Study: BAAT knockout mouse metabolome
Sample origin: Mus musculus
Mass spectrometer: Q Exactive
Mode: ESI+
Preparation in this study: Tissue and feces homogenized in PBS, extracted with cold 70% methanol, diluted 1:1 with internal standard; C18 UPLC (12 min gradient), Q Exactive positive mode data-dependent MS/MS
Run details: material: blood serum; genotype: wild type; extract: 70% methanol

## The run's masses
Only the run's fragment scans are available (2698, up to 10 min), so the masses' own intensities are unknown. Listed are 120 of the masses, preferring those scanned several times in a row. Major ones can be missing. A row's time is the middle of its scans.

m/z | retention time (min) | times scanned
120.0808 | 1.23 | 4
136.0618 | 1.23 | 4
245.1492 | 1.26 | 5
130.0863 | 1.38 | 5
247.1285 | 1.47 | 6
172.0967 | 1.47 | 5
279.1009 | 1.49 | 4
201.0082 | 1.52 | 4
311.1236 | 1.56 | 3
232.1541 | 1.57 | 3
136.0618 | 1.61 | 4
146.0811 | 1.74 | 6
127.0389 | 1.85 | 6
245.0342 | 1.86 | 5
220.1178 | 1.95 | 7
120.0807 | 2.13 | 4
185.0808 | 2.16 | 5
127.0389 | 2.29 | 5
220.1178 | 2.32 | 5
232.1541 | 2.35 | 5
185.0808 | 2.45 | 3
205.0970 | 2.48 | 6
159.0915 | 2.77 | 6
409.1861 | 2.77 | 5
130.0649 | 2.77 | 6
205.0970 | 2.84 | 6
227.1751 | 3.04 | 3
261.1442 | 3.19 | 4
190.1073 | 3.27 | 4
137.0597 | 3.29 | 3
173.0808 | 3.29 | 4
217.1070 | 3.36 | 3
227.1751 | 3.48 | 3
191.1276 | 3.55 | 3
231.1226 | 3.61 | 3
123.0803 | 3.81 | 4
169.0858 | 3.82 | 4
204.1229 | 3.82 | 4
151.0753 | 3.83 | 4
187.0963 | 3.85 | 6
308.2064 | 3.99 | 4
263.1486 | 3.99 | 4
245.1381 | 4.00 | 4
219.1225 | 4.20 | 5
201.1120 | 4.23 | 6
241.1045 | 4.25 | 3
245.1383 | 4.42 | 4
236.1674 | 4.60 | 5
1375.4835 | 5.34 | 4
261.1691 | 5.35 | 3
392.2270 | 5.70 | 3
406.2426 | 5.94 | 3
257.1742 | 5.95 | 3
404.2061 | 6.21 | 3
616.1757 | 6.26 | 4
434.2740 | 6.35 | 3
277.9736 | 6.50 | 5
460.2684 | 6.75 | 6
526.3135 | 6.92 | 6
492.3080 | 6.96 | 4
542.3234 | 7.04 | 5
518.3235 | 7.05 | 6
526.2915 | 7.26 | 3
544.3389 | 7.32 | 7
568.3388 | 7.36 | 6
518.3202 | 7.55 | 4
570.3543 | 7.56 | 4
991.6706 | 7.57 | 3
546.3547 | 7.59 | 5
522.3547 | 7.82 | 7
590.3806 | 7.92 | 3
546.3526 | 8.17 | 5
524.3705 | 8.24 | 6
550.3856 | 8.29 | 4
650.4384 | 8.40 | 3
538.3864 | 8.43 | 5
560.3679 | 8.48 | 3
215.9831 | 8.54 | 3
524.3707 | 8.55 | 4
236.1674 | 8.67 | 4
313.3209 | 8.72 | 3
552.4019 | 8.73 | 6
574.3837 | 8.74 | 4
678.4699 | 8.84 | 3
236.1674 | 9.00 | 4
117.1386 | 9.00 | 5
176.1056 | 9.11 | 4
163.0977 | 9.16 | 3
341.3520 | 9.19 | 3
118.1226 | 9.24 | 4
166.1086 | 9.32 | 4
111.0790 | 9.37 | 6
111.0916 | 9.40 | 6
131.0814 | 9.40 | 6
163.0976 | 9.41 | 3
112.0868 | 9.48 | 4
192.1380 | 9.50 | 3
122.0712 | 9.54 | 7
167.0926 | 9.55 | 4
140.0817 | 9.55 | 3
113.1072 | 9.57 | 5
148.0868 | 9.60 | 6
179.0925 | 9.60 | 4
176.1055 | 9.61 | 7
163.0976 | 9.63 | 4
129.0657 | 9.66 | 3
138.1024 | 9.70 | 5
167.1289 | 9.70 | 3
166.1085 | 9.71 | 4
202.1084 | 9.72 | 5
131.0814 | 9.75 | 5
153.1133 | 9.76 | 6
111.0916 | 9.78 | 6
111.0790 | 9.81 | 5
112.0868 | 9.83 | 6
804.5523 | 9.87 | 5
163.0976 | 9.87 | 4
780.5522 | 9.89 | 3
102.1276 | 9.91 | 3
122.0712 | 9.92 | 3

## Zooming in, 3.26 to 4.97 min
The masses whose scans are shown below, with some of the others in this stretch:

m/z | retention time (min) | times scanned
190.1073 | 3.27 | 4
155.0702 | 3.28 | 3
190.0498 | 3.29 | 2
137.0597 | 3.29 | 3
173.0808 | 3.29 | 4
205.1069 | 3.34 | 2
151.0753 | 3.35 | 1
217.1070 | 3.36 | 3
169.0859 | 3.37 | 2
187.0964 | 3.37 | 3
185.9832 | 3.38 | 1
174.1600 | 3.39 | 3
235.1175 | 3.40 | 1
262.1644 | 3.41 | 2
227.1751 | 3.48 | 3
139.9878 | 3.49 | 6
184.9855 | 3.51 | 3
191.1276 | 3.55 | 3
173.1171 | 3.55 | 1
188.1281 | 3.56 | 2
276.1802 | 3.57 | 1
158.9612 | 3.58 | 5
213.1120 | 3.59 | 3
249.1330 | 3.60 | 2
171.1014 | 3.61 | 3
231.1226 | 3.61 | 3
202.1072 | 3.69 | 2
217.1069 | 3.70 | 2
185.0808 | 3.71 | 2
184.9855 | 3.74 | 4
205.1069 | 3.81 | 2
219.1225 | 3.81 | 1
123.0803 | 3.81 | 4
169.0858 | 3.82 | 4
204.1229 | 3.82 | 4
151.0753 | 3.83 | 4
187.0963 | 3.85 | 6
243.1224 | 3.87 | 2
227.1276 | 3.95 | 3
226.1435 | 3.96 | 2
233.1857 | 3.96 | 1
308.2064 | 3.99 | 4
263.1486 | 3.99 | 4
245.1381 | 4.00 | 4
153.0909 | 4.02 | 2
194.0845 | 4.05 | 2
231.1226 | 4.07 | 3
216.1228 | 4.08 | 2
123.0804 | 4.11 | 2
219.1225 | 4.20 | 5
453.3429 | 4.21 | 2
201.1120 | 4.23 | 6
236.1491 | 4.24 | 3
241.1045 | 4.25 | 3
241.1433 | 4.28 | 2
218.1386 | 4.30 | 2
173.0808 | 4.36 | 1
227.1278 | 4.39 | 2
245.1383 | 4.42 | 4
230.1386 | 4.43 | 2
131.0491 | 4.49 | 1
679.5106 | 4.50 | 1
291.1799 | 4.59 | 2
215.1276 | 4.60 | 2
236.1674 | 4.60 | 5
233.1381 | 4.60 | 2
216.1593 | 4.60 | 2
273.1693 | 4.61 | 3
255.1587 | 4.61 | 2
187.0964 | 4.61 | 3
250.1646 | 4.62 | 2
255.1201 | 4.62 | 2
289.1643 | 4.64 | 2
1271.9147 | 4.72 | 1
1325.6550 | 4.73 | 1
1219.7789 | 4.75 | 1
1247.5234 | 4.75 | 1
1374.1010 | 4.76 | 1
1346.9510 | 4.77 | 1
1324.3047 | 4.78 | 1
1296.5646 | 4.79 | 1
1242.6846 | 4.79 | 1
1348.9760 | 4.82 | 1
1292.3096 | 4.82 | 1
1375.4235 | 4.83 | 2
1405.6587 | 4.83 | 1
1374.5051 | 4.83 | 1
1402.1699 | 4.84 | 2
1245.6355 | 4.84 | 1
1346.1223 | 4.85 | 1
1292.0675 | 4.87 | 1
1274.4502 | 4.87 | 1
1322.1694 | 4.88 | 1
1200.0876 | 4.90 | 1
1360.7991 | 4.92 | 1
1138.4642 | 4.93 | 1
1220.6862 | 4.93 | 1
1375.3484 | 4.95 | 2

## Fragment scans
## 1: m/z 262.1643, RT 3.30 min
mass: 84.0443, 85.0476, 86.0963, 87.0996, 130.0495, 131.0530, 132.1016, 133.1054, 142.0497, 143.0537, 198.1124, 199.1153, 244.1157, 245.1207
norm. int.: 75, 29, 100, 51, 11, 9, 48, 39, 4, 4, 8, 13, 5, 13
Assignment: Ion C12H24NO5+, likely [M+H]+ of C12H23NO5; structure open. Class: Carboxylic acids and derivatives.
Peak formulas, by exact mass:
84.0443: C4H6NO+ (loss of C8H18O4)
86.0963: C5H12N+ (loss of C7H12O5)
130.0495: C5H8NO3+ (loss of C7H16O2)
132.1016: C6H14NO2+ (loss of C6H10O3)
142.0497: C6H8NO3+
198.1124: C10H16NO3+

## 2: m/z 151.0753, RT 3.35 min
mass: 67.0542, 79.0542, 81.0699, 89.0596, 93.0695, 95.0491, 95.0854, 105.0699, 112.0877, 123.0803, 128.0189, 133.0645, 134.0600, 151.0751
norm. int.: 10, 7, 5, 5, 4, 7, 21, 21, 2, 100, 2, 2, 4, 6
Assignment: Composition C9H11O2+; not identified further. Possibly formed in the source.
Peak formulas, by exact mass:
67.0542: C5H7+ (loss of C4H4O2)
79.0542: C6H7+ (loss of C3H4O2)
81.0699: C6H9+ (loss of C3H2O2)
95.0491: C6H7O+ (loss of C3H4O)
95.0854: C7H11+ (loss of C2O2)
105.0699: C8H9+ (loss of CH2O2)
123.0803: C8H11O+ (loss of CO)
151.0751: C9H11O2+ precursor

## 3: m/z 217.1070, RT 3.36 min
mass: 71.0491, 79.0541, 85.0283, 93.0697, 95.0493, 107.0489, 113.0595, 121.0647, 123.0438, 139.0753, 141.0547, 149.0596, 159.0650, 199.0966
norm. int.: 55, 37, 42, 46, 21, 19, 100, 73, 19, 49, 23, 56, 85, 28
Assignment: Best ion formula, uncertain: C10H17O5+.
Peak formulas, by exact mass:
71.0491: C4H7O+ (loss of C6H10O4)
79.0541: C6H7+ (loss of C4H10O5)
85.0283: C4H5O2+ (loss of C6H12O3)
93.0697: C7H9+ (loss of C3H8O5)
95.0493: C6H7O+ (loss of C4H10O4)
107.0489: C7H7O+
113.0595: C6H9O2+ (loss of C4H8O3)
121.0647: C8H9O+
123.0438: C7H7O2+
139.0753: C8H11O2+ (loss of C2H6O3)
141.0547: C7H9O3+ (loss of C3H8O2)
149.0596: C9H9O2+
159.0650: C7H11O4+ (loss of C3H6O)
199.0966: C10H15O4+ (loss of H2O)

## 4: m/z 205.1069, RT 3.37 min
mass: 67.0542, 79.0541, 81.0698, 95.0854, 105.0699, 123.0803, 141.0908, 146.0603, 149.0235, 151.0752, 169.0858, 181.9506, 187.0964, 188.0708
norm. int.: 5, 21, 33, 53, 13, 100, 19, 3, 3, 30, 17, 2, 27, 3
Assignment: Ion C9H17O5+, likely [M+H]+ of C9H16O5; structure open.
Peak formulas, by exact mass:
67.0542: C5H7+ (loss of C4H10O5)
79.0541: C6H7+
81.0698: C6H9+ (loss of C3H8O5)
95.0854: C7H11+ (loss of C2H6O5)
105.0699: C8H9+
123.0803: C8H11O+
141.0908: C8H13O2+ (loss of CH2O2 + H2O)
151.0752: C9H11O2+ (loss of 3 H2O)
169.0858: C9H13O3+ (loss of 2 H2O)
187.0964: C9H15O4+ (loss of H2O)
Structure candidates for C9H16O5 [M+H]+, most likely first:
4-hydroxynonanedioic acid, O=C(O)CCCCC(O)CCC(=O)O: 0.15
3-hydroxynonanedioic acid, O=C(O)CCCCCC(O)CC(=O)O (in silico): 0.08
2-hydroxynonanedioic acid, O=C(O)CCCCCCC(O)C(=O)O: 0.07
other: 0.70

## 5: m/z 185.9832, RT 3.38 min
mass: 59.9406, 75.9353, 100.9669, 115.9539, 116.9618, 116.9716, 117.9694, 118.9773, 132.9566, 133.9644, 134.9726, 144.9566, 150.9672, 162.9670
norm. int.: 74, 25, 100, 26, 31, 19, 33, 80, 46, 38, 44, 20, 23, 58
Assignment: Likely inorganic or metal-containing ion.

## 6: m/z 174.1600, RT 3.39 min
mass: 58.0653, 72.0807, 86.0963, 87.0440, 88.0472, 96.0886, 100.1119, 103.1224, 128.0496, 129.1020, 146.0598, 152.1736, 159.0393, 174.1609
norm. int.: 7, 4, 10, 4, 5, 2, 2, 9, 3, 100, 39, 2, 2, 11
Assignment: Composition C8H20N3O+; not identified further. This scan alone may not settle the call.
Peak formulas, by exact mass:
58.0653: C3H8N+ (loss of C5H12N2O)
86.0963: C5H12N+ (loss of C3H8N2O)
103.1224: C5H15N2+ (loss of C3H5NO)
129.1020: C6H13N2O+ (loss of C2H7N)
174.1609: C8H20N3O+ precursor
Structure candidates for C8H19N3O [M+H]+, most likely first:
1-[3-(dimethylamino)propyl]-3-ethylurea, CCNC(=O)NCCCN(C)C: 0.27
3-[3-(dimethylamino)propyl]-1,1-dimethylurea, CN(C)CCCNC(=O)N(C)C: 0.03
other: 0.70

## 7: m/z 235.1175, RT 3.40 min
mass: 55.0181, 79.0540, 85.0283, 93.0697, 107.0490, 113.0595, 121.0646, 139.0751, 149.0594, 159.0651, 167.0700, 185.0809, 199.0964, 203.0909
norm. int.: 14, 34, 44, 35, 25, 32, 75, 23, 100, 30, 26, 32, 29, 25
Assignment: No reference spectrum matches. No formula scored well. Losses from the precursor: CH4O to 203.0909, 2 H2O to 199.0964. Fragments with one fitting formula: 159.0651 C7H11O4+, 113.0595 C6H9O2+, 85.0283 C4H5O2+, 55.0181 C3H3O+.

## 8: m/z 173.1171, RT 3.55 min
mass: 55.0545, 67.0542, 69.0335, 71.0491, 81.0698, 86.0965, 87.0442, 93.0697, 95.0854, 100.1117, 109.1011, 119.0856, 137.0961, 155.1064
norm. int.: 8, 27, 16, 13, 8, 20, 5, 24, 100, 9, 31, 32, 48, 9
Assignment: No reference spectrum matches. No formula scored well. Losses from the precursor: 2 H2O to 137.0961, 3 H2O to 119.0856, CH2O2 + H2O to 109.1011. Fragments with one fitting formula: 155.1064 C9H15O2+, 109.1011 C8H13+, 100.1117 C6H14N+, 95.0854 C7H11+, 87.0442 C4H7O2+, 81.0698 C6H9+, 71.0491 C4H7O+, 69.0335 C4H5O+, 67.0542 C5H7+, 55.0545 C4H7+.

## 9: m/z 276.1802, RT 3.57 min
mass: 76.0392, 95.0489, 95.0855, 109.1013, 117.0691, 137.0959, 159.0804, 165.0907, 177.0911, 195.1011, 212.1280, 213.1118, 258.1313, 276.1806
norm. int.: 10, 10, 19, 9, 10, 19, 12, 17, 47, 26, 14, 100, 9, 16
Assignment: Best ion formula, uncertain: C13H26NO5+.
Peak formulas, by exact mass:
76.0392: C2H6NO2+
95.0489: C6H7O+
95.0855: C7H11+ (loss of C6H15NO5)
109.1013: C8H13+ (loss of C5H13NO5)
117.0691: C9H9+
137.0959: C9H13O+
159.0804: C11H11O+
165.0907: C10H13O2+
177.0911: C11H13O2+
195.1011: C11H15O3+
212.1280: C11H18NO3+
213.1118: C11H17O4+
276.1806: C13H26NO5+ precursor

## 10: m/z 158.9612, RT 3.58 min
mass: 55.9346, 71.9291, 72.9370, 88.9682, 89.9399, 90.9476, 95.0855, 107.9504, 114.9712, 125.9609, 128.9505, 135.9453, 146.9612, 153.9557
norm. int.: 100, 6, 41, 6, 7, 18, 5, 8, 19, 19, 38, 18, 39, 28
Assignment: Likely inorganic or metal-containing ion.

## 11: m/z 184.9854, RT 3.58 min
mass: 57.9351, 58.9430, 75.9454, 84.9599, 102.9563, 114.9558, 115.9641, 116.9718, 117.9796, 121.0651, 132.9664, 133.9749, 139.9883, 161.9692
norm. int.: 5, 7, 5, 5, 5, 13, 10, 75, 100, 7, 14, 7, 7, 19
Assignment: Likely inorganic or metal-containing ion.

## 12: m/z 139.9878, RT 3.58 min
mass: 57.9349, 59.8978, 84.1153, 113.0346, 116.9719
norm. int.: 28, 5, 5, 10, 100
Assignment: Likely inorganic or metal-containing ion.

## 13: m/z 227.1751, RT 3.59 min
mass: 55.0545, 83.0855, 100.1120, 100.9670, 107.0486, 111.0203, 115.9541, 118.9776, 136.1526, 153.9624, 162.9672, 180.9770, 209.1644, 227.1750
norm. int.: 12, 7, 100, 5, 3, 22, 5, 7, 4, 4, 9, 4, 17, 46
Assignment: Ion C12H23N2O2+, likely [M+H]+ of C12H22N2O2; structure open. This scan alone may not settle the call.
Peak formulas, by exact mass:
55.0545: C4H7+ (loss of C8H16N2O2)
83.0855: C6H11+ (loss of C6H12N2O2)
100.1120: C6H14N+ (loss of C6H9NO2)
209.1644: C12H21N2O+ (loss of H2O)
227.1750: C12H23N2O2+ precursor
Structure candidates for C12H22N2O2 [M+H]+, most likely first:
1,8-diazacyclotetradecane-2,7-dione, O=C1CCCCC(=O)NCCCCCCN1: 0.39
other: 0.61

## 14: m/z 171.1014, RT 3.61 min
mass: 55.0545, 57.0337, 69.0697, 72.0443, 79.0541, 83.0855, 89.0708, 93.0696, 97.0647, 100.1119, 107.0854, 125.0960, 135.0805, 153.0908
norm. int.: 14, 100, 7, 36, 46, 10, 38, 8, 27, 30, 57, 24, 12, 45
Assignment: Ion C9H15O3+, likely [M+H]+ of C9H14O3; structure open.
Peak formulas, by exact mass:
55.0545: C4H7+ (loss of C5H8O3)
57.0337: C3H5O+ (loss of C6H10O2)
69.0697: C5H9+ (loss of C4H6O3)
79.0541: C6H7+ (loss of C3H8O3)
83.0855: C6H11+ (loss of C3H4O3)
93.0696: C7H9+ (loss of C2H6O3)
97.0647: C6H9O+ (loss of C3H6O2)
107.0854: C8H11+ (loss of CH2O2 + H2O)
125.0960: C8H13O+ (loss of CH2O2)
135.0805: C9H11O+ (loss of 2 H2O)
153.0908: C9H13O2+ (loss of H2O)
Structure candidates for C9H14O3 [M+H]+, most likely first:
5-(3-oxopentyl)oxolan-2-one, CCC(=O)CCC1CCC(=O)O1: 0.20
other: 0.80

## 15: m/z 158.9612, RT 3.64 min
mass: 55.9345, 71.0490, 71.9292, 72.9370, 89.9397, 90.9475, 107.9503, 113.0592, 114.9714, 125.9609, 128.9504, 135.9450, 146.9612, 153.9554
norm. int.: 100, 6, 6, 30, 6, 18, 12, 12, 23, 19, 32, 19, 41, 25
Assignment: Likely inorganic or metal-containing ion.

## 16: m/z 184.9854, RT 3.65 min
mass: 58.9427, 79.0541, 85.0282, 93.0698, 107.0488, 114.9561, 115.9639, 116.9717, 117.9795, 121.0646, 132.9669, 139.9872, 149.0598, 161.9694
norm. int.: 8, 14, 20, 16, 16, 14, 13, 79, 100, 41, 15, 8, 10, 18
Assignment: Likely inorganic or metal-containing ion. This scan alone may not settle the call.

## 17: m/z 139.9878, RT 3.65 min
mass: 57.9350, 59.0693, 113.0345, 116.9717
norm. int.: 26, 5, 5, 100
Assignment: Likely inorganic or metal-containing ion. This scan alone may not settle the call.

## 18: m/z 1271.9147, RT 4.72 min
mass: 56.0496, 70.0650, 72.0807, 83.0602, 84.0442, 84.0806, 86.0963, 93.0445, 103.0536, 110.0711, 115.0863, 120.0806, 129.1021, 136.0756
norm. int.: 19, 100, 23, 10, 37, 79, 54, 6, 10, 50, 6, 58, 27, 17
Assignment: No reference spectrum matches. No formula scored well. Fragments with one fitting formula: 136.0756 C8H10NO+, 129.1021 C6H13N2O+, 120.0806 C8H10N+, 115.0863 C5H11N2O+, 110.0711 C5H8N3+, 103.0536 C8H7+, 93.0445 C5H5N2+, 86.0963 C5H12N+, 84.0806 C5H10N+, 84.0442 C4H6NO+, 83.0602 C4H7N2+, 72.0807 C4H10N+, 70.0650 C4H8N+, 56.0496 C3H6N+. Possible markers: 136.0756 (tyrosine immonium), 120.0806 (phenylalanine immonium), 110.0711 (histidine immonium).

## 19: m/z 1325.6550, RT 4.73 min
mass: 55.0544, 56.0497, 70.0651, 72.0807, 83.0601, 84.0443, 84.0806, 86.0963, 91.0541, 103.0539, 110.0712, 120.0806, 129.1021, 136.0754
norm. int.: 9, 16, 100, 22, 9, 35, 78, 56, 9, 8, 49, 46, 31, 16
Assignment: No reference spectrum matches. No formula scored well. Fragments with one fitting formula: 136.0754 C8H10NO+, 129.1021 C6H13N2O+, 120.0806 C8H10N+, 110.0712 C5H8N3+, 103.0539 C8H7+, 91.0541 C7H7+, 86.0963 C5H12N+, 84.0806 C5H10N+, 84.0443 C4H6NO+, 83.0601 C4H7N2+, 72.0807 C4H10N+, 70.0651 C4H8N+, 56.0497 C3H6N+, 55.0544 C4H7+. Possible markers: 136.0754 (tyrosine immonium), 120.0806 (phenylalanine immonium), 110.0712 (histidine immonium).

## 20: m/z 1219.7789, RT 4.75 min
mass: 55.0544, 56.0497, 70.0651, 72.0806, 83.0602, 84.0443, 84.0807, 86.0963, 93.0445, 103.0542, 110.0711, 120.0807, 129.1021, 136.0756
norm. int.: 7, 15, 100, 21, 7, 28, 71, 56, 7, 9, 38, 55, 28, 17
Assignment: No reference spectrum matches. No formula scored well. Fragments with one fitting formula: 136.0756 C8H10NO+, 129.1021 C6H13N2O+, 120.0807 C8H10N+, 110.0711 C5H8N3+, 103.0542 C8H7+, 93.0445 C5H5N2+, 86.0963 C5H12N+, 84.0807 C5H10N+, 84.0443 C4H6NO+, 83.0602 C4H7N2+, 72.0806 C4H10N+, 70.0651 C4H8N+, 56.0497 C3H6N+, 55.0544 C4H7+. Possible markers: 136.0756 (tyrosine immonium), 120.0807 (phenylalanine immonium), 110.0711 (histidine immonium).

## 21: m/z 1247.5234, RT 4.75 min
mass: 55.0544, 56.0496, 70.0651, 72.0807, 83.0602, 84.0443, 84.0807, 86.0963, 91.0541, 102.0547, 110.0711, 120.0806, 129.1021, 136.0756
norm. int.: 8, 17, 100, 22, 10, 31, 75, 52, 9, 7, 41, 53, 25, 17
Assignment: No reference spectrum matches. No formula scored well. Fragments with one fitting formula: 136.0756 C8H10NO+, 129.1021 C6H13N2O+, 120.0806 C8H10N+, 110.0711 C5H8N3+, 102.0547 C4H8NO2+, 91.0541 C7H7+, 86.0963 C5H12N+, 84.0807 C5H10N+, 84.0443 C4H6NO+, 83.0602 C4H7N2+, 72.0807 C4H10N+, 70.0651 C4H8N+, 56.0496 C3H6N+, 55.0544 C4H7+. Possible markers: 136.0756 (tyrosine immonium), 120.0806 (phenylalanine immonium), 110.0711 (histidine immonium).

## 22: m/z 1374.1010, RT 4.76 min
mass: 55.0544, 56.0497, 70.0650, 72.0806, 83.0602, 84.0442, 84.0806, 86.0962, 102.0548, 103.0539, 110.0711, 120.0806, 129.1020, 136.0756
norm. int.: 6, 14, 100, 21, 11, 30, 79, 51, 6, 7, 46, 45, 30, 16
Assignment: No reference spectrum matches. No formula scored well. Fragments with one fitting formula: 136.0756 C8H10NO+, 129.1020 C6H13N2O+, 120.0806 C8H10N+, 110.0711 C5H8N3+, 103.0539 C8H7+, 102.0548 C4H8NO2+, 86.0962 C5H12N+, 84.0806 C5H10N+, 84.0442 C4H6NO+, 83.0602 C4H7N2+, 72.0806 C4H10N+, 70.0650 C4H8N+, 56.0497 C3H6N+, 55.0544 C4H7+. Possible markers: 136.0756 (tyrosine immonium), 120.0806 (phenylalanine immonium), 110.0711 (histidine immonium).

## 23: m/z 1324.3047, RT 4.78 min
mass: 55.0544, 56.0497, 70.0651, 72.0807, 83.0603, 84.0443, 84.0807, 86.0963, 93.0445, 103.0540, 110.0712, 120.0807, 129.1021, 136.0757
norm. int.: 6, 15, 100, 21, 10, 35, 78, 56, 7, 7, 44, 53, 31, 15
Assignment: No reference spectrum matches. No formula scored well. Fragments with one fitting formula: 136.0757 C8H10NO+, 129.1021 C6H13N2O+, 120.0807 C8H10N+, 110.0712 C5H8N3+, 103.0540 C8H7+, 93.0445 C5H5N2+, 86.0963 C5H12N+, 84.0807 C5H10N+, 84.0443 C4H6NO+, 83.0603 C4H7N2+, 72.0807 C4H10N+, 70.0651 C4H8N+, 56.0497 C3H6N+, 55.0544 C4H7+. Possible markers: 120.0807 (phenylalanine immonium), 110.0712 (histidine immonium), 86.0963 (leucine or isoleucine immonium).

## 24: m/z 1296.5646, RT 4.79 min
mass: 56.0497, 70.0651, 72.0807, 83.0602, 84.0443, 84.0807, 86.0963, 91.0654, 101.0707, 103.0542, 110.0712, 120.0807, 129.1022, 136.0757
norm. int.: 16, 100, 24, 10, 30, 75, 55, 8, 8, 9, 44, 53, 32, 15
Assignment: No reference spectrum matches. No formula scored well. Fragments with one fitting formula: 136.0757 C8H10NO+, 129.1022 C6H13N2O+, 120.0807 C8H10N+, 110.0712 C5H8N3+, 103.0542 C8H7+, 101.0707 C4H9N2O+, 86.0963 C5H12N+, 84.0807 C5H10N+, 84.0443 C4H6NO+, 83.0602 C4H7N2+, 72.0807 C4H10N+, 70.0651 C4H8N+, 56.0497 C3H6N+. Possible markers: 136.0757 (tyrosine immonium), 120.0807 (phenylalanine immonium), 110.0712 (histidine immonium).

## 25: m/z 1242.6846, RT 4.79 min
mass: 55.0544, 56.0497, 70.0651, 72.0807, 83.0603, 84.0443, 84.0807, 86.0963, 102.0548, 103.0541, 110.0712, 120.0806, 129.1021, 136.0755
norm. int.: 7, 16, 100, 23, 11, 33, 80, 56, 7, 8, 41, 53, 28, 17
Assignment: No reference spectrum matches. No formula scored well. Fragments with one fitting formula: 136.0755 C8H10NO+, 129.1021 C6H13N2O+, 120.0806 C8H10N+, 110.0712 C5H8N3+, 103.0541 C8H7+, 102.0548 C4H8NO2+, 86.0963 C5H12N+, 84.0807 C5H10N+, 84.0443 C4H6NO+, 83.0603 C4H7N2+, 72.0807 C4H10N+, 70.0651 C4H8N+, 56.0497 C3H6N+, 55.0544 C4H7+. Possible markers: 136.0755 (tyrosine immonium), 120.0806 (phenylalanine immonium), 110.0712 (histidine immonium).

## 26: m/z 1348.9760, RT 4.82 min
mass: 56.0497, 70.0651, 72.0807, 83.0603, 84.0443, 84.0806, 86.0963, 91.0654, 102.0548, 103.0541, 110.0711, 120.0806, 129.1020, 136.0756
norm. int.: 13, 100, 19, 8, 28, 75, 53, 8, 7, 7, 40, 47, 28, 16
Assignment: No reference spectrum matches. No formula scored well. Fragments with one fitting formula: 136.0756 C8H10NO+, 129.1020 C6H13N2O+, 120.0806 C8H10N+, 110.0711 C5H8N3+, 103.0541 C8H7+, 102.0548 C4H8NO2+, 86.0963 C5H12N+, 84.0806 C5H10N+, 84.0443 C4H6NO+, 83.0603 C4H7N2+, 72.0807 C4H10N+, 70.0651 C4H8N+, 56.0497 C3H6N+. Possible markers: 136.0756 (tyrosine immonium), 120.0806 (phenylalanine immonium), 110.0711 (histidine immonium).

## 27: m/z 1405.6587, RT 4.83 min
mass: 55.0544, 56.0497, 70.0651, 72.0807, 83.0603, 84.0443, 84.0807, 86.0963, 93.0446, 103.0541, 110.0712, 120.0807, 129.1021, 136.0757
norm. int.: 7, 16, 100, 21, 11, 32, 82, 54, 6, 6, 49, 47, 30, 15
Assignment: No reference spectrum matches. No formula scored well. Fragments with one fitting formula: 136.0757 C8H10NO+, 129.1021 C6H13N2O+, 120.0807 C8H10N+, 110.0712 C5H8N3+, 103.0541 C8H7+, 93.0446 C5H5N2+, 86.0963 C5H12N+, 84.0807 C5H10N+, 84.0443 C4H6NO+, 83.0603 C4H7N2+, 72.0807 C4H10N+, 70.0651 C4H8N+, 56.0497 C3H6N+, 55.0544 C4H7+. Possible markers: 120.0807 (phenylalanine immonium), 110.0712 (histidine immonium), 86.0963 (leucine or isoleucine immonium).

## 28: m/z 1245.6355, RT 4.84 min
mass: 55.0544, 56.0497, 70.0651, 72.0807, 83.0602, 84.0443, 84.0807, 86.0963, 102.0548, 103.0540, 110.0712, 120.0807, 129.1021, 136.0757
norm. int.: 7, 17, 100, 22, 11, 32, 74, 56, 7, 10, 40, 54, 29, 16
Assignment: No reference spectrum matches. No formula scored well. Fragments with one fitting formula: 136.0757 C8H10NO+, 129.1021 C6H13N2O+, 120.0807 C8H10N+, 110.0712 C5H8N3+, 103.0540 C8H7+, 102.0548 C4H8NO2+, 86.0963 C5H12N+, 84.0807 C5H10N+, 84.0443 C4H6NO+, 83.0602 C4H7N2+, 72.0807 C4H10N+, 70.0651 C4H8N+, 56.0497 C3H6N+, 55.0544 C4H7+. Possible markers: 136.0757 (tyrosine immonium), 120.0807 (phenylalanine immonium), 110.0712 (histidine immonium).

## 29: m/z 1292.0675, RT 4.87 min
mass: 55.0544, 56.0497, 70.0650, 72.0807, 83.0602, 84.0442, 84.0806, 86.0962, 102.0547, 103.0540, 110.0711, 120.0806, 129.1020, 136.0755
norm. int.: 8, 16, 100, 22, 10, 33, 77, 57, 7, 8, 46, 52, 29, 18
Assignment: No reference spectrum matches. No formula scored well. Fragments with one fitting formula: 136.0755 C8H10NO+, 129.1020 C6H13N2O+, 120.0806 C8H10N+, 110.0711 C5H8N3+, 103.0540 C8H7+, 102.0547 C4H8NO2+, 86.0962 C5H12N+, 84.0806 C5H10N+, 84.0442 C4H6NO+, 83.0602 C4H7N2+, 72.0807 C4H10N+, 70.0650 C4H8N+, 56.0497 C3H6N+, 55.0544 C4H7+. Possible markers: 136.0755 (tyrosine immonium), 120.0806 (phenylalanine immonium), 110.0711 (histidine immonium).

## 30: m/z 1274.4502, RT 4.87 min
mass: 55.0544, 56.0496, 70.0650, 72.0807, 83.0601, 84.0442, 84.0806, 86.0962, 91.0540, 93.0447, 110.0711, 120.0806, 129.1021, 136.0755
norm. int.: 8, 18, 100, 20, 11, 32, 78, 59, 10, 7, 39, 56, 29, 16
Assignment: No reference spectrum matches. No formula scored well. Fragments with one fitting formula: 136.0755 C8H10NO+, 129.1021 C6H13N2O+, 120.0806 C8H10N+, 110.0711 C5H8N3+, 93.0447 C5H5N2+, 91.0540 C7H7+, 86.0962 C5H12N+, 84.0806 C5H10N+, 84.0442 C4H6NO+, 83.0601 C4H7N2+, 72.0807 C4H10N+, 70.0650 C4H8N+, 56.0496 C3H6N+, 55.0544 C4H7+. Possible markers: 136.0755 (tyrosine immonium), 120.0806 (phenylalanine immonium), 110.0711 (histidine immonium).

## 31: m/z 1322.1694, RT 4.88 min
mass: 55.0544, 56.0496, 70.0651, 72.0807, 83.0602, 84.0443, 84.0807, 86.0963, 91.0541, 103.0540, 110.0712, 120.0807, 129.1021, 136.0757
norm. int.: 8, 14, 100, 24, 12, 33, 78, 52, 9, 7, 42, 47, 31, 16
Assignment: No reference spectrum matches. No formula scored well. Fragments with one fitting formula: 136.0757 C8H10NO+, 129.1021 C6H13N2O+, 120.0807 C8H10N+, 110.0712 C5H8N3+, 103.0540 C8H7+, 91.0541 C7H7+, 86.0963 C5H12N+, 84.0807 C5H10N+, 84.0443 C4H6NO+, 83.0602 C4H7N2+, 72.0807 C4H10N+, 70.0651 C4H8N+, 56.0496 C3H6N+, 55.0544 C4H7+. Possible markers: 136.0757 (tyrosine immonium), 120.0807 (phenylalanine immonium), 110.0712 (histidine immonium).

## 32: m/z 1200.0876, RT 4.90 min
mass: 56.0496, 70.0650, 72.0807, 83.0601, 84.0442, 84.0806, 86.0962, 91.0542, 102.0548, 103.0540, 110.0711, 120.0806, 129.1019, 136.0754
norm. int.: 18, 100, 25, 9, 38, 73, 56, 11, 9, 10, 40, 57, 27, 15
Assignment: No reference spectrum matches. No formula scored well. Fragments with one fitting formula: 136.0754 C8H10NO+, 129.1019 C6H13N2O+, 120.0806 C8H10N+, 110.0711 C5H8N3+, 103.0540 C8H7+, 102.0548 C4H8NO2+, 91.0542 C7H7+, 86.0962 C5H12N+, 84.0806 C5H10N+, 84.0442 C4H6NO+, 83.0601 C4H7N2+, 72.0807 C4H10N+, 70.0650 C4H8N+, 56.0496 C3H6N+. Possible markers: 136.0754 (tyrosine immonium), 120.0806 (phenylalanine immonium), 110.0711 (histidine immonium).

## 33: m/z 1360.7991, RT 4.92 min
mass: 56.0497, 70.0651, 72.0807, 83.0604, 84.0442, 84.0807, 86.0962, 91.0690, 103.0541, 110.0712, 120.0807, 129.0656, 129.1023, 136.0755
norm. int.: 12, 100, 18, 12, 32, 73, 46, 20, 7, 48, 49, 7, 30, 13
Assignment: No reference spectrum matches. No formula scored well. Fragments with one fitting formula: 136.0755 C8H10NO+, 129.1023 C6H13N2O+, 129.0656 C5H9N2O2+, 120.0807 C8H10N+, 110.0712 C5H8N3+, 103.0541 C8H7+, 86.0962 C5H12N+, 84.0807 C5H10N+, 84.0442 C4H6NO+, 83.0604 C4H7N2+, 72.0807 C4H10N+, 70.0651 C4H8N+, 56.0497 C3H6N+. Possible markers: 120.0807 (phenylalanine immonium), 110.0712 (histidine immonium), 86.0962 (leucine or isoleucine immonium).

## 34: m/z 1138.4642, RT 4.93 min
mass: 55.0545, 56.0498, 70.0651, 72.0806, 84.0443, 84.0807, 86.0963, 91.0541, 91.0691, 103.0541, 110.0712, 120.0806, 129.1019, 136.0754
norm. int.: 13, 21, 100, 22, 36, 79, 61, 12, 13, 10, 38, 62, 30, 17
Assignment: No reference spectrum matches. No formula scored well. Fragments with one fitting formula: 136.0754 C8H10NO+, 129.1019 C6H13N2O+, 120.0806 C8H10N+, 110.0712 C5H8N3+, 103.0541 C8H7+, 91.0541 C7H7+, 86.0963 C5H12N+, 84.0807 C5H10N+, 84.0443 C4H6NO+, 72.0806 C4H10N+, 70.0651 C4H8N+, 56.0498 C3H6N+, 55.0545 C4H7+. Possible markers: 136.0754 (tyrosine immonium), 120.0806 (phenylalanine immonium), 110.0712 (histidine immonium).

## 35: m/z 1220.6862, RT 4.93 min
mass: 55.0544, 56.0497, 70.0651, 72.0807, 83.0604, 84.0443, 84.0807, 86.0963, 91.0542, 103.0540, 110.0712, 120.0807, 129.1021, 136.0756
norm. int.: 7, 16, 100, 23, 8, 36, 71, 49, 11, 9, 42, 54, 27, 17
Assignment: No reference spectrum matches. No formula scored well. Fragments with one fitting formula: 136.0756 C8H10NO+, 129.1021 C6H13N2O+, 120.0807 C8H10N+, 110.0712 C5H8N3+, 103.0540 C8H7+, 91.0542 C7H7+, 86.0963 C5H12N+, 84.0807 C5H10N+, 84.0443 C4H6NO+, 83.0604 C4H7N2+, 72.0807 C4H10N+, 70.0651 C4H8N+, 56.0497 C3H6N+, 55.0544 C4H7+. Possible markers: 136.0756 (tyrosine immonium), 120.0807 (phenylalanine immonium), 110.0712 (histidine immonium).

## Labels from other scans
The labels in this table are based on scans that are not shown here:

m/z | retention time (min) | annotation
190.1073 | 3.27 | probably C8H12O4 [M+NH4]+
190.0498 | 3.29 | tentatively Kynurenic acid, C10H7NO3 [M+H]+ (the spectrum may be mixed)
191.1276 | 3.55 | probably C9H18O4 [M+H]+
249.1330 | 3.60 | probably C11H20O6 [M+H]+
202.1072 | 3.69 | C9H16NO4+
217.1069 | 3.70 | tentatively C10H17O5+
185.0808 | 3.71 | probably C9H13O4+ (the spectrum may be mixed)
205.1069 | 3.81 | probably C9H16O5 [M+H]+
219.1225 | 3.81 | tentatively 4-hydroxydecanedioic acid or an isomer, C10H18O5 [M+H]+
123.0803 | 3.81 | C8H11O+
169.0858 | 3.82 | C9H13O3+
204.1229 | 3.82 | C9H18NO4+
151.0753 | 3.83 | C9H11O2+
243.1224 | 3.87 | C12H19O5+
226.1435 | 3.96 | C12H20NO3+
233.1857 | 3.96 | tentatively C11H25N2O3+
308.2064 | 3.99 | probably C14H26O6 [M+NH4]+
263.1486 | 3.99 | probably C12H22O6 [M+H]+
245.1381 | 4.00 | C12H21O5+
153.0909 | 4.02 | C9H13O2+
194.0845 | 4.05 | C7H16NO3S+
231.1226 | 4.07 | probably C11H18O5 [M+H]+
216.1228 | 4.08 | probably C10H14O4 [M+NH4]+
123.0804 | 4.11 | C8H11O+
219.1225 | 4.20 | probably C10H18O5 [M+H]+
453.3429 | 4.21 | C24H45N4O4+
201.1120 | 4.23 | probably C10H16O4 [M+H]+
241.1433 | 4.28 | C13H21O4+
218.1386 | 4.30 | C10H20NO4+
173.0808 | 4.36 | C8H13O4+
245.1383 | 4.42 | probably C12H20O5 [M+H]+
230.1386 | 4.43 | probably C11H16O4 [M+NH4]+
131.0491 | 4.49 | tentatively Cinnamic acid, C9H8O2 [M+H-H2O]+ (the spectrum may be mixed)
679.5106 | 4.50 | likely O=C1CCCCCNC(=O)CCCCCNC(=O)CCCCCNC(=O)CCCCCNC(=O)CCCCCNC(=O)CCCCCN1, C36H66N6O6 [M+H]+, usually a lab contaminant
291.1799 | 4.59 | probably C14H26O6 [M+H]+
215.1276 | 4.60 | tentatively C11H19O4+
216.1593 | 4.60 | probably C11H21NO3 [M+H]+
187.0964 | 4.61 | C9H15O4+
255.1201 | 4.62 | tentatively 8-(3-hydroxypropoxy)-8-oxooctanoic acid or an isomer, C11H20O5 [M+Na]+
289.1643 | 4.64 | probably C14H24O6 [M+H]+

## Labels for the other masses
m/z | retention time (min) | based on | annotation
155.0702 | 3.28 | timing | probably [M+H-H2O]+ of the molecule that gives 190.1073 (C8H12O4)
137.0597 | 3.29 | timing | probably [M+H-2H2O]+ of the molecule that gives 190.1073 (C8H12O4)
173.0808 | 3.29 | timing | probably [M+H]+ of the molecule that gives 190.1073 (C8H12O4)
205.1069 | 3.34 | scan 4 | probably C9H16O5 [M+H]+
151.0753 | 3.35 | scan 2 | C9H11O2+
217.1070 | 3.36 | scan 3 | tentatively C10H17O5+
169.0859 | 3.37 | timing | probably [M+H-2H2O]+ of the molecule that gives 205.1069 (C9H16O5)
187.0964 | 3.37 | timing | probably [M+H-H2O]+ of the molecule that gives 205.1069 (C9H16O5)
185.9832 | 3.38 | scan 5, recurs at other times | probably an inorganic or metal-containing ion (perhaps background, or a peak's tail)
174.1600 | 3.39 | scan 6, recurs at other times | probably C8H20N3O+ (perhaps background, or a peak's tail)
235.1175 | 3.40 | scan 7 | unknown
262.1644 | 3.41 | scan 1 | probably C12H23NO5 [M+H]+
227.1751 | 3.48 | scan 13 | probably C12H22N2O2 [M+H]+
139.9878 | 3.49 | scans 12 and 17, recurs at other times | probably an inorganic or metal-containing ion (perhaps background, or a peak's tail)
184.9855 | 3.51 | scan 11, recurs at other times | probably an inorganic or metal-containing ion (perhaps background, or a peak's tail)
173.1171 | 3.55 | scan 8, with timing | probably [M+H-H2O]+ of the molecule that gives 191.1276 (C9H18O4)
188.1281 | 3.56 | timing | probably [M+NH4]+ of the molecule that gives 171.1014 (C9H14O3)
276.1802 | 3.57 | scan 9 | tentatively C13H26NO5+
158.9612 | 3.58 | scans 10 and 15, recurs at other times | probably an inorganic or metal-containing ion (perhaps background, or a peak's tail)
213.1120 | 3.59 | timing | probably [M+H-2H2O]+ of the molecule that gives 249.1330 (C11H20O6)
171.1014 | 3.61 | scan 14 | probably C9H14O3 [M+H]+
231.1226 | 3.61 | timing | probably [M+H-H2O]+ of the molecule that gives 249.1330 (C11H20O6)
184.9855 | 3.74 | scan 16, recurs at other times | probably an inorganic or metal-containing ion (perhaps background, or a peak's tail)
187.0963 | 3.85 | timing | probably [M+H-H2O]+ of the molecule that gives 205.1069 (C9H16O5)
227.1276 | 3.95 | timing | probably [M+H-2H2O]+ of the molecule that gives 263.1486 (C12H22O6)
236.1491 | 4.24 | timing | probably [M+NH4]+ of the molecule that gives 219.1225 (C10H18O5)
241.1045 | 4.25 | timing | probably [M+Na]+ of the molecule that gives 219.1225 (C10H18O5)
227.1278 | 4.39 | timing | probably [M+H-H2O]+ of the molecule that gives 245.1383 (C12H20O5)
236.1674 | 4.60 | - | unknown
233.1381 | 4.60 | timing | probably [M+H]+ of the molecule that gives 255.1201 (tentatively 8-(3-hydroxypropoxy)-8-oxooctanoic acid or an isomer)
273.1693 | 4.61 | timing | probably [M+H-H2O]+ of the molecule that gives 291.1799 (C14H26O6)
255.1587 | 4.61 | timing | probably [M+H-2H2O]+ of the molecule that gives 291.1799 (C14H26O6)
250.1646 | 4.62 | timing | probably [M+NH4]+ of the molecule that gives 255.1201 (tentatively 8-(3-hydroxypropoxy)-8-oxooctanoic acid or an isomer)
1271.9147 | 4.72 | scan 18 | unknown
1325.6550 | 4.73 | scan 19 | unknown
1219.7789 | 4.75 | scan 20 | unknown
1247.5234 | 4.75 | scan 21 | unknown
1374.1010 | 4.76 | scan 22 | unknown
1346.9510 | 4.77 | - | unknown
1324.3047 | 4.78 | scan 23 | unknown
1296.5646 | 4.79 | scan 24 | unknown
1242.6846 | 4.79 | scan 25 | unknown
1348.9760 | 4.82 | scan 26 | unknown
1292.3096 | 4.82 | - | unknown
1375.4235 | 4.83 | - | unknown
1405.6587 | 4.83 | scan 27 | unknown
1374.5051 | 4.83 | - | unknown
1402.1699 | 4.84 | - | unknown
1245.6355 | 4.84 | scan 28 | unknown
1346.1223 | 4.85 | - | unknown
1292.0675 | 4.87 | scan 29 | unknown
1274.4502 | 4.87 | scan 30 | unknown
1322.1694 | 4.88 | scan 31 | unknown
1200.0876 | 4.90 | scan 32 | unknown
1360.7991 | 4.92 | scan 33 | unknown
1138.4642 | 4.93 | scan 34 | unknown
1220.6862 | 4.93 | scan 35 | unknown
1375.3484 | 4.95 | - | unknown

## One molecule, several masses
- At 3.27 min, 4 masses probably come from one molecule, C8H12O4: 190.1073 [M+NH4]+, 173.0808 [M+H]+, 155.0702 [M+H-H2O]+ and 137.0597 [M+H-2H2O]+.
- At 3.34 min, 3 masses probably come from one molecule, C9H16O5: 205.1069 [M+H]+, 187.0964 [M+H-H2O]+ and 169.0859 [M+H-2H2O]+.
- At 3.55 min, 2 masses probably come from one molecule, C9H18O4: 191.1276 [M+H]+ and 173.1171 [M+H-H2O]+.
- At 3.60 min, 3 masses probably come from one molecule, C11H20O6: 249.1330 [M+H]+, 231.1226 [M+H-H2O]+ and 213.1120 [M+H-2H2O]+.
- At 3.61 min, 2 masses probably come from one molecule, C9H14O3: 171.1014 [M+H]+ and 188.1281 [M+NH4]+.
- At 3.81 min, 2 masses probably come from one molecule, C9H16O5: 205.1069 [M+H]+ and 187.0963 [M+H-H2O]+.
- At 3.99 min, 2 masses probably come from one molecule, C12H22O6: 263.1486 [M+H]+ and 227.1276 [M+H-2H2O]+.
- At 4.20 min, 3 masses probably come from one molecule, C10H18O5: 219.1225 [M+H]+, 241.1045 [M+Na]+ and 236.1491 [M+NH4]+.
- At 4.42 min, 2 masses probably come from one molecule, C12H20O5: 245.1383 [M+H]+ and 227.1278 [M+H-H2O]+.
- At 4.59 min, 3 masses probably come from one molecule, C14H26O6: 291.1799 [M+H]+, 273.1693 [M+H-H2O]+ and 255.1587 [M+H-2H2O]+.
- At 4.62 min, 3 masses probably come from one molecule, tentatively 8-(3-hydroxypropoxy)-8-oxooctanoic acid or an isomer (C11H20O5): 255.1201 [M+Na]+, 233.1381 [M+H]+ and 250.1646 [M+NH4]+.